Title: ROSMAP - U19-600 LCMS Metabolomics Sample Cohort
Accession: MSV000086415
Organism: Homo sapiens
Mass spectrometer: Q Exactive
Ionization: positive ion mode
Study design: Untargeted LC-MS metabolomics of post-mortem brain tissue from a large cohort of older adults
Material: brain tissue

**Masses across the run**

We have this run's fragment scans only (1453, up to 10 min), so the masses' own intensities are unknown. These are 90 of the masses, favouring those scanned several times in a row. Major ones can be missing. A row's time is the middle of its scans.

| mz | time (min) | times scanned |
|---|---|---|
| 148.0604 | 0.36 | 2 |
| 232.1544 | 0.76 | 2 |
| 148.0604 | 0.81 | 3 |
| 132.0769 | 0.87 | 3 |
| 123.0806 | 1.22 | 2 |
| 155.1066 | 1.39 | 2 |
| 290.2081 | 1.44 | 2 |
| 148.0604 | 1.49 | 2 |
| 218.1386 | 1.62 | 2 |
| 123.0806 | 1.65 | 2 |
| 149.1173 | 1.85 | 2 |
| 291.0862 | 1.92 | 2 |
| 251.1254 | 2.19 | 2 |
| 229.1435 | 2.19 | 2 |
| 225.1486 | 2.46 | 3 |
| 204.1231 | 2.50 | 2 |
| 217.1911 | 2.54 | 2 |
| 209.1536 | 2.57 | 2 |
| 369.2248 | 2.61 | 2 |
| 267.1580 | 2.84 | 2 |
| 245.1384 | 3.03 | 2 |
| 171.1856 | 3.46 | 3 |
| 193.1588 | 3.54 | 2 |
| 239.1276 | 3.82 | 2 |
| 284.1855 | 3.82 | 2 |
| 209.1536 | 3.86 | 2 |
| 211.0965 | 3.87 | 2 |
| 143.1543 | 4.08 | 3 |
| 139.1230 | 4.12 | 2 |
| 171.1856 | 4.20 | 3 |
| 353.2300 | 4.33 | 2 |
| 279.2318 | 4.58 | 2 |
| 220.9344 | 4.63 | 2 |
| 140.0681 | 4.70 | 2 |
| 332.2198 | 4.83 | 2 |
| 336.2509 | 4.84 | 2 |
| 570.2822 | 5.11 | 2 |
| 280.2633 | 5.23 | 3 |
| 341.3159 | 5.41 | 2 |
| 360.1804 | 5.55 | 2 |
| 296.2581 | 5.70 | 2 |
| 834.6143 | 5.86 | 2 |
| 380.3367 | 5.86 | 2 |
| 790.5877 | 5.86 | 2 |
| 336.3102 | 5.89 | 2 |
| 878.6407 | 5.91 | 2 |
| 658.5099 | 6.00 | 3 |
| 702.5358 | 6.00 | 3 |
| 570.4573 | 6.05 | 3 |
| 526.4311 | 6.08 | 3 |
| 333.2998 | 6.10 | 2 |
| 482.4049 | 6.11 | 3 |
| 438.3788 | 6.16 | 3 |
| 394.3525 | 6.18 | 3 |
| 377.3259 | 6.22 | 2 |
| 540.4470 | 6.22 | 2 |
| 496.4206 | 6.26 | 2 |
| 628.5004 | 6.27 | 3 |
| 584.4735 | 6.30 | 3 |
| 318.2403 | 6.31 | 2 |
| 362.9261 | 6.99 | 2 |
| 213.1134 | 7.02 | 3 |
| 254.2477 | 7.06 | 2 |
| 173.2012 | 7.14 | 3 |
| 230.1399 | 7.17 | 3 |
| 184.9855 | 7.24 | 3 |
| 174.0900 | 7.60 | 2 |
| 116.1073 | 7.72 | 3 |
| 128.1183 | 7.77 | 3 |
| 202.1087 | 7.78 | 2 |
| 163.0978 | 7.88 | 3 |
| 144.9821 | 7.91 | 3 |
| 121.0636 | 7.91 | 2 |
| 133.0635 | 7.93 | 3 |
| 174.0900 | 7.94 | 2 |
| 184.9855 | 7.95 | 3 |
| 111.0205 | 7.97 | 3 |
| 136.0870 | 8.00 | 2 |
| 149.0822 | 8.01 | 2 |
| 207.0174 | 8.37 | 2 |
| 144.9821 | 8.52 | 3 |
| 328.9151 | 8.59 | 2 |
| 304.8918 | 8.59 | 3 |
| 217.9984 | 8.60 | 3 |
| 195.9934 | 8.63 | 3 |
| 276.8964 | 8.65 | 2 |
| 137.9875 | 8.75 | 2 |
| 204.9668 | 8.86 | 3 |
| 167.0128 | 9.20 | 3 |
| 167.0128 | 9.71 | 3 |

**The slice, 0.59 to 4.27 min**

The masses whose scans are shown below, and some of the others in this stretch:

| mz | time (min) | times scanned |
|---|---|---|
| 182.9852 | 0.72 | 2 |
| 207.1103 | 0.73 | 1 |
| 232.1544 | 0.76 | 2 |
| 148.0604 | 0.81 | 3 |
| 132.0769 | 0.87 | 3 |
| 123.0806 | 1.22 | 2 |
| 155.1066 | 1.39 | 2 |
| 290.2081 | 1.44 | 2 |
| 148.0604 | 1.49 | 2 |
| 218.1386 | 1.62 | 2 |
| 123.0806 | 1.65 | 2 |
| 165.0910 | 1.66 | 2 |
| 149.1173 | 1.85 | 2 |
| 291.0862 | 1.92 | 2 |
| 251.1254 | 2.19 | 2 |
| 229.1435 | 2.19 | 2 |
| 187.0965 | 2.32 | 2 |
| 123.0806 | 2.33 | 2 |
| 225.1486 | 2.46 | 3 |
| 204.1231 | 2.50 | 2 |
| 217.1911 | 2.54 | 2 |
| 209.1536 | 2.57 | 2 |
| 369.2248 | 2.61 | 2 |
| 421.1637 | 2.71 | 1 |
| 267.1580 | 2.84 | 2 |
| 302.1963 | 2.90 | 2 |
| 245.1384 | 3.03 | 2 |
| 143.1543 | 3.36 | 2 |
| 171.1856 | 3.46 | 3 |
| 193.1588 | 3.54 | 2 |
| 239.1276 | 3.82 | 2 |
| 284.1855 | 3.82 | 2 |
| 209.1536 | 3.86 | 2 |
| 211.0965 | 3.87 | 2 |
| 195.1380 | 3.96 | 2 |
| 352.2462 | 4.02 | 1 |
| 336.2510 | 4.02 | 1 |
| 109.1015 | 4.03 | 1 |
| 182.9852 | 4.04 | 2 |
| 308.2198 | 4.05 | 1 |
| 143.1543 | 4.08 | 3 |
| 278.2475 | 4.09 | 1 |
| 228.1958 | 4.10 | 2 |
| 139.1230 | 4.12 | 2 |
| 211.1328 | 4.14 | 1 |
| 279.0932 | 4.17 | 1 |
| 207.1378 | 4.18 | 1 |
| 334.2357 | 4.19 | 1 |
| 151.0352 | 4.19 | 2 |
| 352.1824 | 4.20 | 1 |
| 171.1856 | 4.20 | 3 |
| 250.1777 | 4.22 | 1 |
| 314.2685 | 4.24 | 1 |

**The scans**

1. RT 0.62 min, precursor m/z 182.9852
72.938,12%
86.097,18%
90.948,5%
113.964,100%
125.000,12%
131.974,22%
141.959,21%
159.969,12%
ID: Reads as inorganic or metal-containing ion. Estimated probability 0.80.

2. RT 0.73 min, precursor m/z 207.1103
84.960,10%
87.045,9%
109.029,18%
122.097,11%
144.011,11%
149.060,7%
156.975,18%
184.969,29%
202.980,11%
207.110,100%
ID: Tentative composition C9H16N2NaO2+. Another ion of the same compound would help confirm this.

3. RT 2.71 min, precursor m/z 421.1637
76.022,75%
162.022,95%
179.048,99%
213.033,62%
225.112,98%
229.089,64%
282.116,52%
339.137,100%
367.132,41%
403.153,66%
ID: Losses from the precursor: H2O to 403.153, 3 H2O to 367.132. Formula candidates: C17H29N2O8S+ 0.43. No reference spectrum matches.

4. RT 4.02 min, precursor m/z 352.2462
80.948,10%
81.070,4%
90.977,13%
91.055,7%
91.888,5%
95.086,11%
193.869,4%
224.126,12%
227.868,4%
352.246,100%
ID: Composition C18H35NNaO4+; not identified further. Another ion of the same compound would help confirm this.

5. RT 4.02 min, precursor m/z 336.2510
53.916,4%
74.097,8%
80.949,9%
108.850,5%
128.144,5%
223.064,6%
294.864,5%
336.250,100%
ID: Composition C18H35NNaO3+; not identified further. Another ion of the same compound would help confirm this.

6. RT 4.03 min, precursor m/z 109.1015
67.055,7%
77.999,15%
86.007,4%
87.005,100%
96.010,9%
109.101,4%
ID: Composition C8H13+; not identified further. Possibly formed in the source. Much of the strong signal is not assigned to this ion.

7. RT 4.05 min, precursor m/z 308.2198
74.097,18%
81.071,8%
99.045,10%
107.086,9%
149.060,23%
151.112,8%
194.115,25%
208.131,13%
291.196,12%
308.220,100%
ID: Tentative composition C16H31NNaO3+. This scan alone may not settle the call. Estimated probability 0.83.
Assigned peaks:
  74.097 C4H12N+
  81.071 C6H9+
  99.045 C5H7O2+
  107.086 C8H11+
  151.112 C10H15O+
  194.115 C9H17NNaO2+ loss of C7H14O
  208.131 C10H19NNaO2+ loss of C6H12O
  308.220 precursor
Chance of each structure for C16H31NO3 [M+Na]+:
  Gly-C14:0, CCCCCCCCCCCCCC(=O)NCC(=O)O 13%
  none of these 87%

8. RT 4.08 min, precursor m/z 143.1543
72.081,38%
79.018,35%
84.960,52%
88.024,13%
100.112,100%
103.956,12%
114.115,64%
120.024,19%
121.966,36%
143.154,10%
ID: Ion C8H19N2+, likely [M+H]+ of C8H18N2; structure open. Estimated probability 0.73.
Assigned peaks:
  72.081 C4H10N+ loss of C4H9N
  100.112 C6H14N+ loss of C2H5N
  143.154 precursor

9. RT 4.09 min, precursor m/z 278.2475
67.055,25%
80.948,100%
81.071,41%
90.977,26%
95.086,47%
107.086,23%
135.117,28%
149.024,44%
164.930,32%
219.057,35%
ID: Tentative composition C18H32NO+. Estimated probability 0.64.
Assigned peaks:
  67.055 C5H7+
  81.071 C6H9+ loss of C12H23NO
  95.086 C7H11+ loss of C11H21NO
  107.086 C8H11+ loss of C10H21NO
  135.117 C10H15+ loss of C8H17NO

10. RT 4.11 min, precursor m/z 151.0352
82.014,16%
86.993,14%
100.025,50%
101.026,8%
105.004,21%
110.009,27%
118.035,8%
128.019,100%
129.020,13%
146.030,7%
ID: Probably not a sample metabolite as such: magnesium adduct ion, MgC5H7N2O2+. Estimated probability 0.79.

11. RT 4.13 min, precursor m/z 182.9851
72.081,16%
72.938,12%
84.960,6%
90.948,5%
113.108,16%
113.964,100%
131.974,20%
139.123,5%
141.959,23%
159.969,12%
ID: Reads as inorganic or metal-containing ion. Estimated probability 0.80.

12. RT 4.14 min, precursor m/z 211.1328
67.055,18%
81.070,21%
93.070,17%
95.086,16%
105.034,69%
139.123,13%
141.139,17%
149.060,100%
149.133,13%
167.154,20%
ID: Ion C12H19O3+, likely [M+H]+ of C12H18O3; structure open. Estimated probability 0.82.
Assigned peaks:
  67.055 C5H7+ loss of C7H12O3
  81.070 C6H9+ loss of C6H10O3
  93.070 C7H9+ loss of C5H10O3
  95.086 C7H11+ loss of C5H8O3
  105.034 C7H5O+
  149.060 C9H9O2+
  149.133 C11H17+ loss of CH2O3

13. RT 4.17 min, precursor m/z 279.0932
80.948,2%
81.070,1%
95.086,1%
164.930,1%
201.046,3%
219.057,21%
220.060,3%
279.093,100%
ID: Tentative composition C18H16OP+.

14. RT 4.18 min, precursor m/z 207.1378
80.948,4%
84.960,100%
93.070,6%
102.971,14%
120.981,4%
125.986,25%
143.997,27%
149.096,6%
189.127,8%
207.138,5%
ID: Tentative composition C13H19O2+. This scan alone may not settle the call. Much of the strong signal is not assigned to this ion.

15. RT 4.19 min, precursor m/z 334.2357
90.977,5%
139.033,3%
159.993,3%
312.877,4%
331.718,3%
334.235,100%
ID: Tentative composition C18H33NNaO3+. This scan alone may not settle the call.

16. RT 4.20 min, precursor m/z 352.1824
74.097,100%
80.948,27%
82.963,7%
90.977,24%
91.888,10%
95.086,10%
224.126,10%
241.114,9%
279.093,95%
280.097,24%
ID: Fragments with one fitting formula: 95.086 C7H11+, 74.097 C4H12N+. Formula: undetermined. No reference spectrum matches.

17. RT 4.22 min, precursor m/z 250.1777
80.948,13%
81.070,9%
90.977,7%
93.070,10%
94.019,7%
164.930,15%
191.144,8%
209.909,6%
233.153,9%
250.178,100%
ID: Composition C13H25NNaO2+; not identified further. Another ion of the same compound would help confirm this.

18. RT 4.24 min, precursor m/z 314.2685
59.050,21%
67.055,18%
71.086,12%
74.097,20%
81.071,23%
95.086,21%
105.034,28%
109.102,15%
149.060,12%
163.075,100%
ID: Composition C18H36NO3+; not identified further. Estimated probability 0.96.
Assigned peaks:
  59.050 C3H7O+
  67.055 C5H7+
  71.086 C5H11+
  81.071 C6H9+
  95.086 C7H11+
  105.034 C7H5O+
  109.102 C8H13+

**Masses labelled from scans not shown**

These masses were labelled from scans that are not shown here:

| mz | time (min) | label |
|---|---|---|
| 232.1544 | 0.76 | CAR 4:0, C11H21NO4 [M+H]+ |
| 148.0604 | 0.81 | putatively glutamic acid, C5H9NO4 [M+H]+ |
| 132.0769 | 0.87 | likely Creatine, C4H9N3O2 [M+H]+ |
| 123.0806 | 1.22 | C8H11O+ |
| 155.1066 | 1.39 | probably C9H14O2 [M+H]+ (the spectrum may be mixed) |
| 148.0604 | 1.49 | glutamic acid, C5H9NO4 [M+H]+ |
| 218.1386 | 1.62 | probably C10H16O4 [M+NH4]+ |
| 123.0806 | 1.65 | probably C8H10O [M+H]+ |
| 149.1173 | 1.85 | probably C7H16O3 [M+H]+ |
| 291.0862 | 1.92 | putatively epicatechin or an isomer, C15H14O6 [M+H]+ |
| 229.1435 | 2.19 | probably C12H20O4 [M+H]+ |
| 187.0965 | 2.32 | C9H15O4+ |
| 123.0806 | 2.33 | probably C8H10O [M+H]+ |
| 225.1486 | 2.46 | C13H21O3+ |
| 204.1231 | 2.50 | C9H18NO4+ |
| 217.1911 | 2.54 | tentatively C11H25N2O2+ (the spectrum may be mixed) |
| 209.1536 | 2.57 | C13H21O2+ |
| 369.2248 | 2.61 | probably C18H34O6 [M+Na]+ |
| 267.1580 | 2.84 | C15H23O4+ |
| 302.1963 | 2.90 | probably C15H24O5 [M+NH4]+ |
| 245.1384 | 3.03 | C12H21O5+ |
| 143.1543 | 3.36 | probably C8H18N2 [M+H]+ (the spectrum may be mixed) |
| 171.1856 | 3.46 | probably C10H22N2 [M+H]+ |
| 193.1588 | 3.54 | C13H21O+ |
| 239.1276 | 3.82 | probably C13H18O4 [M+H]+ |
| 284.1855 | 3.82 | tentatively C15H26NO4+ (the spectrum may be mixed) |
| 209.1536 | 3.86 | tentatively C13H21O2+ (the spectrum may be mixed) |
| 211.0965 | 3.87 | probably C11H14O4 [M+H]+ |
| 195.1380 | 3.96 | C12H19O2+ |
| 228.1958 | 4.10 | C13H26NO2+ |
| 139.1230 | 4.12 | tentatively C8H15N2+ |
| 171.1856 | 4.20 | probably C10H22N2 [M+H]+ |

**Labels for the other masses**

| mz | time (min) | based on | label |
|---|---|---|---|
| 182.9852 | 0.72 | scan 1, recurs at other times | probably an inorganic or metal-containing ion (perhaps background, or a peak's tail) |
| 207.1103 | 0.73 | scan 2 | tentatively C9H16N2NaO2+ |
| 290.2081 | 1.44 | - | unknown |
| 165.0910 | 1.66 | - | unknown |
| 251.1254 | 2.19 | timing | probably [M+Na]+ of the molecule that gives 229.1435 (C12H20O4) |
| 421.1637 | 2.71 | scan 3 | unknown |
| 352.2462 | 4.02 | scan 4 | probably C18H35NNaO4+ |
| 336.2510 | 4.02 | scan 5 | probably C18H35NNaO3+ |
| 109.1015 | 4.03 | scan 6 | probably C8H13+ (the spectrum may be mixed) |
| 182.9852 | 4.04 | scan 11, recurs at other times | probably an inorganic or metal-containing ion (perhaps background, or a peak's tail) |
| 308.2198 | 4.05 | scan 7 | tentatively C16H31NNaO3+ |
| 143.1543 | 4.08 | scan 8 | probably C8H18N2 [M+H]+ |
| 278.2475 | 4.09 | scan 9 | tentatively C18H32NO+ |
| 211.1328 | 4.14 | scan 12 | probably C12H18O3 [M+H]+ |
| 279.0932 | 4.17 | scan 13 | tentatively C18H16OP+ |
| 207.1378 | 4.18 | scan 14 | tentatively C13H19O2+ (the spectrum may be mixed) |
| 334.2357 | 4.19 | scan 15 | tentatively C18H33NNaO3+ |
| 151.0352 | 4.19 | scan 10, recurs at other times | probably a magnesium adduct ion (perhaps background, or a peak's tail) |
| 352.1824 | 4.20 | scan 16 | unknown |
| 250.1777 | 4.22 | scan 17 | probably C13H25NNaO2+ |
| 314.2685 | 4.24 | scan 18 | C18H36NO3+ |

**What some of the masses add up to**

- At 2.19 min, 2 masses probably come from one molecule, C12H20O4: 229.1435 [M+H]+ and 251.1254 [M+Na]+.